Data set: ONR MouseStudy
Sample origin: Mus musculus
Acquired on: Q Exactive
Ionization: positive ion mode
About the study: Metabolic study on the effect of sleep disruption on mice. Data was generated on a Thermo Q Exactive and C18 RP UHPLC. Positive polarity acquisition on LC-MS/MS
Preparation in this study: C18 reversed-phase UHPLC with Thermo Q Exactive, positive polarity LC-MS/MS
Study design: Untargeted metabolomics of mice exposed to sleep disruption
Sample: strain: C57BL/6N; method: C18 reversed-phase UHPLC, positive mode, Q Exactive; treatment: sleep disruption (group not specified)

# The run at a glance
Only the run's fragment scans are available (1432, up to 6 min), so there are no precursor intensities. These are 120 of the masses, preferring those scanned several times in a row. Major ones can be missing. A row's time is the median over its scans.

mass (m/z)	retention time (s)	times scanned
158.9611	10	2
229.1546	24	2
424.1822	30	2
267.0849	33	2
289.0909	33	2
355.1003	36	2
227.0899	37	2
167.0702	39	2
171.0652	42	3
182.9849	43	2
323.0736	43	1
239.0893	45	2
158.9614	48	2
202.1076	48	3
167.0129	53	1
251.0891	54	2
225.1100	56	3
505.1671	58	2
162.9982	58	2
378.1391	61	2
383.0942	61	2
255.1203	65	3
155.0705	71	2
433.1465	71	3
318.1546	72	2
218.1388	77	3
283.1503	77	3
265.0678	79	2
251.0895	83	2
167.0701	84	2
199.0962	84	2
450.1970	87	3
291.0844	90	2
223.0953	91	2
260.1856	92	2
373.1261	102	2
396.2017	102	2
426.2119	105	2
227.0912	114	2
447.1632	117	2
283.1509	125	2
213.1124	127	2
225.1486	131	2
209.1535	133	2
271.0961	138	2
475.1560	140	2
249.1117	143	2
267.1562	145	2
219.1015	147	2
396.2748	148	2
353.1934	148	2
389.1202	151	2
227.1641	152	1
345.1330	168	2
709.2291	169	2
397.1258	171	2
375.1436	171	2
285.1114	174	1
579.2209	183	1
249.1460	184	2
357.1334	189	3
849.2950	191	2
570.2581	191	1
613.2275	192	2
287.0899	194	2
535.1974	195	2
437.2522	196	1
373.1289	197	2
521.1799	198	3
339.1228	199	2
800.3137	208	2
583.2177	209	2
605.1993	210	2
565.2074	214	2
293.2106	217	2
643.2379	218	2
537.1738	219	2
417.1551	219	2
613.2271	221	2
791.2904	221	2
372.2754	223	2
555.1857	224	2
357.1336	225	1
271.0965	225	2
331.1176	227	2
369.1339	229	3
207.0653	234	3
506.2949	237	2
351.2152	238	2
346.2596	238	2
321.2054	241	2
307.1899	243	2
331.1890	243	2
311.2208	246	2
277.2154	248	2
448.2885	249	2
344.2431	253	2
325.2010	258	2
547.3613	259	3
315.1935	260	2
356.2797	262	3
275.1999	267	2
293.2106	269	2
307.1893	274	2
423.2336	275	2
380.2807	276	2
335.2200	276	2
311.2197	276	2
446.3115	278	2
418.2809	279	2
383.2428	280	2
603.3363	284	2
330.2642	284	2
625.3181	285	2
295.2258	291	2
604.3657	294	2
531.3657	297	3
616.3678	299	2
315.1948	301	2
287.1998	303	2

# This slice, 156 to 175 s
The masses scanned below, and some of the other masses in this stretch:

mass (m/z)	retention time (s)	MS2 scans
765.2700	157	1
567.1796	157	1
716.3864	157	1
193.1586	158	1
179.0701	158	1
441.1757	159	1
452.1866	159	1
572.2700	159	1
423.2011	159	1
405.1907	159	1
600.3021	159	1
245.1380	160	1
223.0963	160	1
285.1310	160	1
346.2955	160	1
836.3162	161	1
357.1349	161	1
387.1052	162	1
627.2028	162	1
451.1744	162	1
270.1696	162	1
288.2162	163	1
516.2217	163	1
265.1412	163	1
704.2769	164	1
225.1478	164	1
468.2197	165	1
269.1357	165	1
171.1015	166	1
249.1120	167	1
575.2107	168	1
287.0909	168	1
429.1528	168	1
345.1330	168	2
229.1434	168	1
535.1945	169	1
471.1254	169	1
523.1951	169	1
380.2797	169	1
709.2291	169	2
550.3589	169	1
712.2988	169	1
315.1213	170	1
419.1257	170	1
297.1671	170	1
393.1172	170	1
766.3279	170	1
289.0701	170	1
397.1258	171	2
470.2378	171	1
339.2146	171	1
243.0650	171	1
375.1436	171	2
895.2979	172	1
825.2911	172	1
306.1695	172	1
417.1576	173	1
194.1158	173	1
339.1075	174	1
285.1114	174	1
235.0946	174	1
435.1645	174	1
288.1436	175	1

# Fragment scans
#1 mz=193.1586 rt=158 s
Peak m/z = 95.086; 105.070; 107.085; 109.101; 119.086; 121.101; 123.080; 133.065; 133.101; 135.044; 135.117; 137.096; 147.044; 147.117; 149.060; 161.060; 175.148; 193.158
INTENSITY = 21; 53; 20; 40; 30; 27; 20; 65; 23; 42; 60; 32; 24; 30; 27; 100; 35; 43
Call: The ion is C13H21O+. This scan alone may not settle the call. (p = 0.98).
Candidates for C13H20O [M+H]+, with the chance of each: Ionone, CC(=O)C=CC1C(C)=CCCC1(C)C, p=0.11; none of these, p=0.89
Fragment ions: 95.086 C7H11+ (loss of C6H10O); 105.070 C8H9+ (loss of C5H12O); 107.085 C8H11+ (loss of C5H10O); 109.101 C8H13+ (loss of C5H8O); 119.086 C9H11+ (loss of C4H10O); 121.101 C9H13+ (loss of C4H8O); 123.080 C8H11O+ (loss of C5H10); 133.101 C10H13+ (loss of C3H8O); 135.117 C10H15+ (loss of C3H6O); 137.096 C9H13O+ (loss of C4H8); 147.117 C11H15+ (loss of C2H6O); 175.148 C13H19+ (loss of H2O); 193.158 C13H21O+ precursor

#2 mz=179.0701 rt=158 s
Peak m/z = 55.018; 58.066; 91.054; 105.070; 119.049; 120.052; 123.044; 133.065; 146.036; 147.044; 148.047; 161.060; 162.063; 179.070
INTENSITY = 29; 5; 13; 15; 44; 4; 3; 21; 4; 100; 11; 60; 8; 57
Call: [M+H]+ of Coniferyl aldehyde (C10H10O3); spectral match. COc1cc(C=CC=O)ccc1O. Class: Benzenoids / Phenols.
Fragment ions: 55.018 C3H3O+; 91.054 C7H7+ benzyl/tropylium; 105.070 C8H9+ (loss of C2H2O3); 119.049 C8H7O+ (loss of C2H4O2); 123.044 C7H7O2+ from *c1ccc(O)c(OC)c1; 133.065 C9H9O+ (loss of CH2O2); 147.044 C9H7O2+ coumaroyl acylium; 161.060 C10H9O2+ (loss of H2O); 179.070 C10H11O3+ precursor

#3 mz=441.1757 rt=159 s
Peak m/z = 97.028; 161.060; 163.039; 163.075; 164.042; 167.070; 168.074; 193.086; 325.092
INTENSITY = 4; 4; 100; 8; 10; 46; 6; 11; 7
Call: Ion C21H29O10+, likely [M+H]+ of C21H28O10; structure open. (p = 0.91).
Candidates for C21H28O10 [M+H]+, with the chance of each: Grandidentoside, O=C(C=Cc1ccc(O)c(O)c1)OC1C(OC2CCCCC2O)OC(CO)C(O)C1O, p=0.08; O=C(C=Cc1ccc(O)c(O)c1)OC1C(O)C(CO)OC(OC2CCCCC2O)C1O, p=0.07; O=C(C=Cc1ccc(O)c(O)c1)OCC1OC(OC2CCCCC2O)C(O)C(O)C1O, p=0.04; none of these, p=0.81
Fragment ions: 97.028 C5H5O2+; 163.039 C9H7O3+; 163.075 C10H11O2+; 167.070 C9H11O3+; 193.086 C11H13O3+; 325.092 C15H17O8+

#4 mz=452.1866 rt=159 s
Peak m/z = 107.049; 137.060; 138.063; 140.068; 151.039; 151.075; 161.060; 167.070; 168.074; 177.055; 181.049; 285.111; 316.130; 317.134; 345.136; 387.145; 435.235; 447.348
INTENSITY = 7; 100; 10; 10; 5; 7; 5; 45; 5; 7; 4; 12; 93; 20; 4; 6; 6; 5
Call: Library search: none. Tentative formulas, best first: C17H30N3O11+ 0.28. Low-mass fragments fit 107.049 C7H7O+.

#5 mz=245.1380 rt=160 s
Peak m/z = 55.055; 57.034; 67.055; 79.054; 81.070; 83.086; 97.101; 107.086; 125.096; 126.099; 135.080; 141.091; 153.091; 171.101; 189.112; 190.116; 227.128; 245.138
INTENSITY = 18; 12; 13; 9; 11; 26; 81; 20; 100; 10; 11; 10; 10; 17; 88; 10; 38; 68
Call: The ion is C12H21O5+. (p = 1.00).
Fragment ions: 55.055 C4H7+; 57.034 C3H5O+; 67.055 C5H7+; 79.054 C6H7+; 81.070 C6H9+; 83.086 C6H11+; 97.101 C7H13+; 107.086 C8H11+; 125.096 C8H13O+; 135.080 C9H11O+; 141.091 C8H13O2+; 153.091 C9H13O2+ (loss of C3H8O3); 171.101 C9H15O3+ (loss of C3H6O2); 189.112 C9H17O4+ (loss of C3H4O); 227.128 C12H19O4+ (loss of H2O); 245.138 C12H21O5+ precursor

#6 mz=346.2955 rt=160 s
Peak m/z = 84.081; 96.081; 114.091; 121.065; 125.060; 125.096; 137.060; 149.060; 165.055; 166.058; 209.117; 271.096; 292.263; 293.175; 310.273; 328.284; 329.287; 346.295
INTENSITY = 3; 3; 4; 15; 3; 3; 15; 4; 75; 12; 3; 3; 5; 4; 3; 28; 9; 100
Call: Ion C19H40NO4+, likely [M+H]+ of C19H39NO4; structure open.

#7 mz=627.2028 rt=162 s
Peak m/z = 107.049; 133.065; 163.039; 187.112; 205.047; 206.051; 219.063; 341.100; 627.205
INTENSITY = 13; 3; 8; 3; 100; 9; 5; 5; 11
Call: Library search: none. Formula: undetermined. Low-mass fragments fit 107.049 C7H7O+.

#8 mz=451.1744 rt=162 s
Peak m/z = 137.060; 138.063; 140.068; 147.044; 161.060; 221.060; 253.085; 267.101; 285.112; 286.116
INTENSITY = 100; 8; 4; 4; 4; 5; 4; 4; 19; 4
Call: Ion C26H27O7+, likely [M+H]+ of C26H26O7; structure open. (p = 0.84).
Candidates for C26H26O7 [M+H]+, with the chance of each: COc1cc(C2Oc3cc(OCCO)c4c(c3CC2O)CCc2cc(O)ccc2-4)ccc1O, p=0.50; none of these, p=0.50
Fragment ions: 137.060 C8H9O2+; 221.060 C15H9O2+; 253.085 C16H13O3+; 267.101 C17H15O3+; 285.112 C17H17O4+

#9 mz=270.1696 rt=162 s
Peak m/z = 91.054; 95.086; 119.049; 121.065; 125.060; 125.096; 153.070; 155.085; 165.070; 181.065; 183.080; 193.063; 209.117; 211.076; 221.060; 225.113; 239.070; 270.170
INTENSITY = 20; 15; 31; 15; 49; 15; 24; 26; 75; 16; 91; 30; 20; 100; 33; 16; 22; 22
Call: The ion is C14H24NO4+. This scan alone may not settle the call.

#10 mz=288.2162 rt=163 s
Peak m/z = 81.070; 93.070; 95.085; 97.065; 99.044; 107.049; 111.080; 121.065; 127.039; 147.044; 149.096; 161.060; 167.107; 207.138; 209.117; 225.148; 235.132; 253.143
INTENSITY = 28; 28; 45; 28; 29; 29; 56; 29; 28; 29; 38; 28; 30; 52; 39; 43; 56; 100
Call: Best ion formula, uncertain: C15H30NO4+. This spectrum alone may not be enough to confirm it. (p = 0.50).
Fragment ions: 81.070 C6H9+; 93.070 C7H9+; 95.085 C7H11+; 97.065 C6H9O+; 99.044 C5H7O2+; 107.049 C7H7O+; 111.080 C7H11O+; 121.065 C8H9O+; 127.039 C6H7O3+; 149.096 C10H13O+; 207.138 C13H19O2+; 225.148 C13H21O3+

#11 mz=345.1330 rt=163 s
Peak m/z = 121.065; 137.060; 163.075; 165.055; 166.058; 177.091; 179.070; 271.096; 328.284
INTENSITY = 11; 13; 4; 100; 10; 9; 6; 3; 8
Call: The ion is C19H21O6+. (p = 1.00).
Fragment ions: 121.065 C8H9O+; 137.060 C8H9O2+; 165.055 C9H9O3+; 177.091 C11H13O2+; 179.070 C10H11O3+

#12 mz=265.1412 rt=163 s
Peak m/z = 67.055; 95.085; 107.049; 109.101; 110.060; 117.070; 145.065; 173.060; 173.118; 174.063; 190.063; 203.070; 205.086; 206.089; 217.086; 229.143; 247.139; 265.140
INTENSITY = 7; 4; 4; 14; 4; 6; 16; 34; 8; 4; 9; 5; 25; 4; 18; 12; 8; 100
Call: Best ion formula, uncertain: C13H22NaO4+. This ion alone may not settle the call.

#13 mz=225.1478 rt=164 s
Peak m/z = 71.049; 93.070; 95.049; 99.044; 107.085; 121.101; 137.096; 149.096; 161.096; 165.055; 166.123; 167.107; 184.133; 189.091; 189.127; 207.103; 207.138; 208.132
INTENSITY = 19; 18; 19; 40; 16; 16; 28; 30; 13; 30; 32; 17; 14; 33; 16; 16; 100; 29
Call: Ion C13H21O3+, likely [M+H]+ of C13H20O3; structure open. (p = 0.89).
Fragment ions: 71.049 C4H7O+; 93.070 C7H9+; 95.049 C6H7O+; 99.044 C5H7O2+; 107.085 C8H11+; 121.101 C9H13+; 137.096 C9H13O+ (loss of C4H8O2); 149.096 C10H13O+ (loss of C3H8O2); 161.096 C11H13O+; 167.107 C10H15O2+ (loss of C3H6O); 189.127 C13H17O+ (loss of 2 H2O); 207.138 C13H19O2+ (loss of H2O)

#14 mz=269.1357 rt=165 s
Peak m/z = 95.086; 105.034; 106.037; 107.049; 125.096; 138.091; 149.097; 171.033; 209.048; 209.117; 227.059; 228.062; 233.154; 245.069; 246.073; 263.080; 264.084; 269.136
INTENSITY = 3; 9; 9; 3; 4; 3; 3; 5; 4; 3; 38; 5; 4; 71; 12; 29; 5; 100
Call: The ion is C12H22NaO5+. This ion alone may not settle the call. Some main peaks are unassigned, so the spectrum may be mixed.

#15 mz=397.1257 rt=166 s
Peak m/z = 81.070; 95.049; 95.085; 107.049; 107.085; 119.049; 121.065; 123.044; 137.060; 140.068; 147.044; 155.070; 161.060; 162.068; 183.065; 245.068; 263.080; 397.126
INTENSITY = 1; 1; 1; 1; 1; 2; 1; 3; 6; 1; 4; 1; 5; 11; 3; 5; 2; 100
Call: Best ion formula, uncertain: C20H22NaO7+. (p = 0.74).
Fragment ions: 81.070 C6H9+; 95.049 C6H7O+; 95.085 C7H11+; 107.049 C7H7O+; 107.085 C8H11+; 119.049 C8H7O+; 121.065 C8H9O+; 123.044 C7H7O2+; 137.060 C8H9O2+; 147.044 C9H7O2+; 155.070 C8H11O3+; 161.060 C10H9O2+; 162.068 C10H10O2+•; 183.065 C9H11O4+; 397.126 C20H22NaO7+ precursor

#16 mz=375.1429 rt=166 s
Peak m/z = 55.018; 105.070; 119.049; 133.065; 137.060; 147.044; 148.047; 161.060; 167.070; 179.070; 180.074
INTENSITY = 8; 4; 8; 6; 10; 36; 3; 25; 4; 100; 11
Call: Ion C20H23O7+, likely [M+H]+ of C20H22O7; structure open. (p = 0.75).
Candidates for C20H22O7 [M+H]+, with the chance of each: Erythro-Guaiacylglycerol-beta-coniferyl aldehyde ether, COc1cc(C(O)C(CO)Oc2ccc(C=CC=O)cc2OC)ccc1O, p=0.21; COc1cc(C(O)C(O)COc2ccc(C=CC=O)cc2OC)ccc1O, p=0.12; none of these, p=0.67
Fragment ions: 55.018 C3H3O+; 105.070 C8H9+; 119.049 C8H7O+; 133.065 C9H9O+; 137.060 C8H9O2+; 147.044 C9H7O2+; 161.060 C10H9O2+; 179.070 C10H11O3+

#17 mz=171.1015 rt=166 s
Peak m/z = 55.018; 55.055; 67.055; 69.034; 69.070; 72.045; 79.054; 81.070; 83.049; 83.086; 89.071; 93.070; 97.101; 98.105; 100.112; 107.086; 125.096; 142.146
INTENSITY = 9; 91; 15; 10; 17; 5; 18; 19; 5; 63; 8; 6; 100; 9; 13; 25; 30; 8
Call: The ion is C9H15O3+. (p = 1.00). Class: Lactones.
Fragment ions: 55.018 C3H3O+; 55.055 C4H7+; 67.055 C5H7+; 69.034 C4H5O+; 69.070 C5H9+; 79.054 C6H7+ (loss of C3H8O3); 81.070 C6H9+ (loss of C3H6O3); 83.049 C5H7O+ (loss of C4H8O2); 83.086 C6H11+ (loss of C3H4O3); 93.070 C7H9+ (loss of C2H6O3); 97.101 C7H13+ (loss of C2H2O3); 107.086 C8H11+ (loss of CH2O2 + H2O); 125.096 C8H13O+ (loss of CH2O2)

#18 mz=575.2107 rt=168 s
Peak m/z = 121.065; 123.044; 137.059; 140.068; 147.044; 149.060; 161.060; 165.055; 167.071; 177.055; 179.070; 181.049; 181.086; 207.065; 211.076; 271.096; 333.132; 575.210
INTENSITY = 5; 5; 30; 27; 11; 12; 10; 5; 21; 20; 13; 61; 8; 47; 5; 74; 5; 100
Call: Best ion formula, uncertain: C29H35O12+. (p = 0.57).
Fragment ions: 121.065 C8H9O+; 123.044 C7H7O2+; 137.059 C8H9O2+; 147.044 C9H7O2+; 149.060 C9H9O2+; 161.060 C10H9O2+; 165.055 C9H9O3+; 167.071 C9H11O3+; 177.055 C10H9O3+; 179.070 C10H11O3+; 181.049 C9H9O4+; 181.086 C10H13O3+; 207.065 C11H11O4+; 211.076 C14H11O2+; 271.096 C16H15O4+; 333.132 C18H21O6+; 575.210 C29H35O12+ precursor

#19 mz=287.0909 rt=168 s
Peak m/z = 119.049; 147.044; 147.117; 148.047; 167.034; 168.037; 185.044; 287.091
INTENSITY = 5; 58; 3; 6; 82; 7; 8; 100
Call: C16H14O5, seen as [M+H]+. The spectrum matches Sakuranetin, C1(c2ccc(O)cc2)CC(=O)c2c(O)cc(OC)cc2O1 (MSI level 2). Compound class: Phenylpropanoids and polyketides > Flavonoids.
Fragment ions: 119.049 C8H7O+; 147.044 C9H7O2+; 167.034 C8H7O4+; 287.091 C16H15O5+ precursor

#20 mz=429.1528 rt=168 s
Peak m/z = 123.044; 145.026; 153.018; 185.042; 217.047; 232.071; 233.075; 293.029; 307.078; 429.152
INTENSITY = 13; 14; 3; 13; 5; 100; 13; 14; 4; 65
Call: [M+Na]+ of C21H26O8; best candidate, uncertain: COc1cc(C(O)C(CO)Oc2c(OC)cc(C=CCO)cc2OC)ccc1O. (p = 0.55).
Candidates for C21H26O8 [M+Na]+, with the chance of each: COc1cc(C(O)C(CO)Oc2c(OC)cc(C=CCO)cc2OC)ccc1O, p=0.55; COc1ccc(C(O)C(CO)Oc2c(OC)cc(C=CCO)cc2OC)cc1O, p=0.04; none of these, p=0.41
Fragment ions: 123.044 C7H7O2+; 145.026 C7H6NaO2+; 185.042 C6H10NaO5+; 217.047 C10H10NaO4+; 232.071 C11H13NaO4+•; 293.029 C13H9O8+; 307.078 C13H16NaO7+; 429.152 C21H26NaO8+ precursor

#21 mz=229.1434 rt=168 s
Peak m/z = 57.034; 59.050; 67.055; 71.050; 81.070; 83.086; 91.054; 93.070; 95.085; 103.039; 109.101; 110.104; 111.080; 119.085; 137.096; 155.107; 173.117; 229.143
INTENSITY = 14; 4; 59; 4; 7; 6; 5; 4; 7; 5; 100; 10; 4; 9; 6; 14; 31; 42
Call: Ion C12H21O4+, likely [M+H]+ of C12H20O4; structure open. (p = 0.96).
Fragment ions: 57.034 C3H5O+; 59.050 C3H7O+; 67.055 C5H7+; 71.050 C4H7O+; 81.070 C6H9+; 83.086 C6H11+; 91.054 C7H7+; 93.070 C7H9+; 95.085 C7H11+; 103.039 C4H7O3+; 109.101 C8H13+; 111.080 C7H11O+; 119.085 C9H11+; 137.096 C9H13O+ (loss of C3H8O3); 155.107 C9H15O2+ (loss of C3H6O2); 173.117 C9H17O3+ (loss of C3H4O); 229.143 C12H21O4+ precursor

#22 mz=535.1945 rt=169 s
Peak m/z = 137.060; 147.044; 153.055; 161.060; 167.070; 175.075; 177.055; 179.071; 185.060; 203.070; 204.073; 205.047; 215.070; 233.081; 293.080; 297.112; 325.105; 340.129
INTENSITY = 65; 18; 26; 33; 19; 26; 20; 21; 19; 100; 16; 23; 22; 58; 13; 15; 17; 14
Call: Best ion formula, uncertain: C30H31O9+. (p = 0.81).
Candidates for C30H30O9 [M+H]+, with the chance of each: COc1cc(C2Oc3c(OC)cc(C4Oc5c(OC)cc(C=CC=O)cc5C4CO)cc3C2CO)ccc1O, p=0.20; none of these, p=0.80
Fragment ions: 137.060 C8H9O2+; 147.044 C9H7O2+; 153.055 C8H9O3+; 161.060 C10H9O2+; 167.070 C9H11O3+; 175.075 C11H11O2+; 177.055 C10H9O3+; 179.071 C10H11O3+; 185.060 C12H9O2+; 203.070 C12H11O3+; 215.070 C13H11O3+; 233.081 C13H13O4+; 293.080 C18H13O4+; 297.112 C18H17O4+; 340.129 C20H20O5+•

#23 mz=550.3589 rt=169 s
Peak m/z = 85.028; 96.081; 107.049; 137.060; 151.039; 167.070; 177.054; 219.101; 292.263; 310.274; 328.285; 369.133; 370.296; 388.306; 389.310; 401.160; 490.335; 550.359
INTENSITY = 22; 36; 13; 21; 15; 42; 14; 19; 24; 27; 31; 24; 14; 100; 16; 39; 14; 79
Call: Best ion formula, uncertain: C27H52NO10+. (p = 0.69).
Candidates for C27H51NO10 [M+H]+, with the chance of each: CCC(O)C(O)C(COC1OC(CO)C(O)C(O)C1O)NC(=O)CCCCCCCCCCC1(C)COC1, p=0.08; CCC(O)C(O)C(COC1OC(CO)C(O)C(O)C1O)NC(=O)CCCCCCCCCCC1CCOC1, p=0.03; none of these, p=0.89
Fragment ions: 85.028 C4H5O2+; 96.081 C6H10N+; 107.049 C7H7O+; 137.060 C8H9O2+; 151.039 C8H7O3+; 167.070 C9H11O3+; 177.054 C10H9O3+; 219.101 C13H15O3+; 292.263 C19H34NO+; 310.274 C19H36NO2+; 328.285 C19H38NO3+; 370.296 C21H40NO4+; 388.306 C21H42NO5+; 490.335 C25H48NO8+ (loss of C2H4O2); 550.359 C27H52NO10+ precursor

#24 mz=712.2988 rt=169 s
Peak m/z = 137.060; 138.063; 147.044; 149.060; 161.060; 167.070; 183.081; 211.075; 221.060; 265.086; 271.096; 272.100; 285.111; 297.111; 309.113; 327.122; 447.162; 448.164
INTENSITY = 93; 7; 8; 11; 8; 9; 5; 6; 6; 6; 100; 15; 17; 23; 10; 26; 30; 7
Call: Ion C37H46NO13+, likely [M+NH4]+ of C37H42O13; structure open. (p = 0.80).
Fragment ions: 137.060 C8H9O2+; 147.044 C9H7O2+; 149.060 C9H9O2+; 161.060 C10H9O2+; 167.070 C9H11O3+; 183.081 C13H11O+; 211.075 C14H11O2+; 221.060 C15H9O2+; 265.086 C17H13O3+; 271.096 C16H15O4+; 285.111 C17H17O4+; 297.111 C18H17O4+; 309.113 C19H17O4+; 327.122 C19H19O5+

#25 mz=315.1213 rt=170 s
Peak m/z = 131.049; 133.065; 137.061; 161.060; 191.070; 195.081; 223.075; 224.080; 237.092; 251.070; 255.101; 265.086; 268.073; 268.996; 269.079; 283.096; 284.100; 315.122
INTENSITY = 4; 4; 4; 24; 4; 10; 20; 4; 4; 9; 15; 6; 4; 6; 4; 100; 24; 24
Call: Best ion formula, uncertain: C18H19O5+. This spectrum alone may not be enough to confirm it. (p = 0.53).
Fragment ions: 131.049 C9H7O+; 161.060 C10H9O2+; 191.070 C11H11O3+; 195.081 C14H11O+; 223.075 C15H11O2+ (loss of C3H8O3); 251.070 C16H11O3+; 255.101 C16H15O3+ (loss of C2H4O2); 265.086 C17H13O3+; 283.096 C17H15O4+ (loss of CH4O); 315.122 C18H19O5+ precursor

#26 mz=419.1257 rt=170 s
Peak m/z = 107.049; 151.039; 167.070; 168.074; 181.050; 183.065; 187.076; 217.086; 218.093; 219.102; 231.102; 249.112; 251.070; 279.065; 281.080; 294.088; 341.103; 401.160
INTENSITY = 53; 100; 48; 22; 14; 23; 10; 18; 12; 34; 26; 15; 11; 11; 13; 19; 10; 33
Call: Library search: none. Tentative formulas, best first: C21H24O7P+ 0.68. The first would be C21H23O7P as [M+H]+. Under C21H24O7P+: assigned ions: 281.080 C17H13O4+, 279.065 C17H11O4+, 251.070 C16H11O3+, 249.112 C14H17O4+, 231.102 C14H15O3+, 219.102 C13H15O3+, 217.086 C13H13O3+, 187.076 C12H11O2+, 183.065 C9H11O4+, 181.050 C9H9O4+, 167.070 C9H11O3+, 151.039 C8H7O3+, 107.049 C7H7O+.

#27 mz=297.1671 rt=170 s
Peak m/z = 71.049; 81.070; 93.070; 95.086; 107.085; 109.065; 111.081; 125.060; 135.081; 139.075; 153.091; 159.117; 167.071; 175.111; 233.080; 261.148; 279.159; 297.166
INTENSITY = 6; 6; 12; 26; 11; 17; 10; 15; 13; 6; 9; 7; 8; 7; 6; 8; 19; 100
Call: Ion C14H26NaO5+, likely [M+Na]+ of C14H26O5; structure open. This scan alone may not settle the call. (p = 0.88).
Fragment ions: 71.049 C4H7O+; 81.070 C6H9+; 93.070 C7H9+; 95.086 C7H11+; 107.085 C8H11+; 109.065 C7H9O+; 111.081 C7H11O+; 125.060 C7H9O2+; 135.081 C9H11O+; 139.075 C8H11O2+; 153.091 C9H13O2+; 159.117 C12H15+; 175.111 C12H15O+; 297.166 C14H26NaO5+ precursor

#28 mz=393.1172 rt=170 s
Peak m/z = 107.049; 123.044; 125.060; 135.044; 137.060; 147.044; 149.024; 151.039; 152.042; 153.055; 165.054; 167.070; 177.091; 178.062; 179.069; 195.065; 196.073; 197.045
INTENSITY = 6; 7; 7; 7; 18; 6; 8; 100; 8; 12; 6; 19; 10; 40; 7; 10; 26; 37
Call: Ion C19H21O9+, likely [M+H]+ of C19H20O9; structure open. (p = 0.76).
Candidates for C19H20O9 [M+H]+, with the chance of each: COc1cc(C(=O)C(CO)Oc2c(OC)cc(C(=O)O)cc2OC)ccc1O (in silico), p=0.18; none of these, p=0.82
Fragment ions: 107.049 C7H7O+; 123.044 C7H7O2+; 125.060 C7H9O2+; 135.044 C8H7O2+; 137.060 C8H9O2+; 147.044 C9H7O2+; 149.024 C8H5O3+; 151.039 C8H7O3+; 153.055 C8H9O3+; 165.054 C9H9O3+; 167.070 C9H11O3+; 177.091 C11H13O2+; 178.062 C10H10O3+•; 195.065 C10H11O4+; 196.073 C10H12O4+•; 197.045 C9H9O5+

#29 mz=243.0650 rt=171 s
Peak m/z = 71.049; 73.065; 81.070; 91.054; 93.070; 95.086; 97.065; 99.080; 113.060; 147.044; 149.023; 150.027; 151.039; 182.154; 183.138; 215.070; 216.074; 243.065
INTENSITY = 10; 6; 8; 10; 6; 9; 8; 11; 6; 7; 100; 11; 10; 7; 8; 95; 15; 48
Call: Ion C14H11O4+, likely [M+H]+ of C14H10O4; structure open. (p = 0.79).
Candidates for C14H10O4 [M+H]+, with the chance of each: 6-hydroxy-3-(4-hydroxyphenyl)-3H-1-benzofuran-2-one, O=C1Oc2cc(O)ccc2C1c1ccc(O)cc1, p=0.21; none of these, p=0.79
Fragment ions: 91.054 C7H7+; 147.044 C9H7O2+ (loss of C5H4O2); 149.023 C8H5O3+ (loss of C6H6O); 151.039 C8H7O3+ (loss of C6H4O); 215.070 C13H11O3+ (loss of CO); 243.065 C14H11O4+ precursor

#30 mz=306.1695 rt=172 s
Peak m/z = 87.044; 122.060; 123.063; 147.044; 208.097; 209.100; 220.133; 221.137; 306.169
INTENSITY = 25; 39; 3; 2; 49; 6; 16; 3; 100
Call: Best ion formula, uncertain: C17H24NO4+. (p = 0.83).
Fragment ions: 87.044 C4H7O2+; 122.060 C7H8NO+; 147.044 C9H7O2+; 208.097 C11H14NO3+ (loss of C6H10O); 220.133 C13H18NO2+ (loss of C4H6O2); 306.169 C17H24NO4+ precursor

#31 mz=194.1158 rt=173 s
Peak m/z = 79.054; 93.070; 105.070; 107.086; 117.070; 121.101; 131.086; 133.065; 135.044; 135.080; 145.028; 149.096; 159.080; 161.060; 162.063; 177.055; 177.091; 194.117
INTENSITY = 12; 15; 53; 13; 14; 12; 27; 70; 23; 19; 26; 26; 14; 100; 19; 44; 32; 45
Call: Best ion formula, uncertain: C11H16NO2+. (p = 0.80).
Fragment ions: 79.054 C6H7+; 93.070 C7H9+; 105.070 C8H9+ (loss of C3H7NO2); 107.086 C8H11+ (loss of C3H5NO2); 117.070 C9H9+ (loss of C2H7NO2); 121.101 C9H13+ (loss of C2H3NO2); 131.086 C10H11+ (loss of CH5NO2); 133.065 C9H9O+ (loss of C2H7NO); 135.044 C8H7O2+ (loss of C3H9N); 135.080 C9H11O+ (loss of C2H5NO); 149.096 C10H13O+ (loss of CH3NO); 159.080 C11H11O+ (loss of H2O + NH3); 177.091 C11H13O2+ (loss of NH3); 194.117 C11H16NO2+ precursor

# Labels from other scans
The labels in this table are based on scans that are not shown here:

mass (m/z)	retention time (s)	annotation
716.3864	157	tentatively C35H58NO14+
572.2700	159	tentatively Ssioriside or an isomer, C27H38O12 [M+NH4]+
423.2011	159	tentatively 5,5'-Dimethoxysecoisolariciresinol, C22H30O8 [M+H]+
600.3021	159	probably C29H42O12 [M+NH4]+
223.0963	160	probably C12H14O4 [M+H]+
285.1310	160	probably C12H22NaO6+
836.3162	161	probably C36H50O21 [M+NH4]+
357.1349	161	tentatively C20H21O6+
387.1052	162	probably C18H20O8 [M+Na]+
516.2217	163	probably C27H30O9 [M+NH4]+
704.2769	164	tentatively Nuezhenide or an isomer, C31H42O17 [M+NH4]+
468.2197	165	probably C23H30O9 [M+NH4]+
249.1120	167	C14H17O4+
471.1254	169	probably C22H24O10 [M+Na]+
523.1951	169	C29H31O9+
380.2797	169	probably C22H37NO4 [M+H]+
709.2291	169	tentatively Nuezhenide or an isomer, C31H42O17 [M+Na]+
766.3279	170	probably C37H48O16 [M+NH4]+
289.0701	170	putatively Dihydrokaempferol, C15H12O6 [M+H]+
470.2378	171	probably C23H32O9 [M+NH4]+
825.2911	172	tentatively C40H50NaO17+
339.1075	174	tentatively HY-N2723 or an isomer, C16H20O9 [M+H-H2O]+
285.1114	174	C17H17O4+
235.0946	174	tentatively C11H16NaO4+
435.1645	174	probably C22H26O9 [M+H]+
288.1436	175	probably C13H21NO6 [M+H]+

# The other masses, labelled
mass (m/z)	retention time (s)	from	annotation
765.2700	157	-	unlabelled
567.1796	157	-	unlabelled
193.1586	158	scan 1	probably C13H21O+
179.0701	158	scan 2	putatively Coniferyl aldehyde, C10H10O3 [M+H]+
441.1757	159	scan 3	probably C21H28O10 [M+H]+
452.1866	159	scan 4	unlabelled
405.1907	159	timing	probably [M+H-H2O]+ of the molecule that gives 423.2011 (tentatively 5,5'-Dimethoxysecoisolariciresinol)
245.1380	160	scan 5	C12H21O5+
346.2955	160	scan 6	probably C19H39NO4 [M+H]+
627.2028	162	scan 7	unlabelled
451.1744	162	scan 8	probably C26H26O7 [M+H]+
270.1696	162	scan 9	probably C14H24NO4+
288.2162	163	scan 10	tentatively C15H30NO4+
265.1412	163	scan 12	tentatively C13H22NaO4+
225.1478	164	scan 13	probably C13H20O3 [M+H]+
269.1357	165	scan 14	probably C12H22NaO5+ (the spectrum may be mixed)
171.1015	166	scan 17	C9H15O3+
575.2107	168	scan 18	tentatively C29H35O12+
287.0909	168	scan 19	putatively Sakuranetin, C16H14O5 [M+H]+
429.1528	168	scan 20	tentatively COc1cc(C(O)C(CO)Oc2c(OC)cc(C=CCO)cc2OC)ccc1O, C21H26O8 [M+Na]+
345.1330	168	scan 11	C19H21O6+
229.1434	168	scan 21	probably C12H20O4 [M+H]+
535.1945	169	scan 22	tentatively C30H31O9+
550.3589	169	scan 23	tentatively C27H52NO10+
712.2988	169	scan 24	probably C37H42O13 [M+NH4]+
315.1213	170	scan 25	tentatively C18H19O5+
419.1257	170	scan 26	unlabelled
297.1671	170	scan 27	probably C14H26O5 [M+Na]+
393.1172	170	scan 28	probably C19H20O9 [M+H]+
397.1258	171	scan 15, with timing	probably [M+Na]+ of the molecule that gives 375.1436 (C20H22O7)
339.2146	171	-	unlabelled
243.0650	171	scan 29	probably C14H10O4 [M+H]+
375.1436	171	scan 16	probably C20H22O7 [M+H]+
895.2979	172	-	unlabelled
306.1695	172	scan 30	tentatively C17H24NO4+
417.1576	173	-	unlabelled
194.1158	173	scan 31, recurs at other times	tentatively C11H16NO2+ (perhaps background, or a peak's tail)

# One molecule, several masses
- At 159 s, 2 masses probably come from one molecule, tentatively 5,5'-Dimethoxysecoisolariciresinol (C22H30O8): 423.2011 [M+H]+ and 405.1907 [M+H-H2O]+.
- At 171 s, 2 masses probably come from one molecule, C20H22O7: 375.1436 [M+H]+ and 397.1258 [M+Na]+.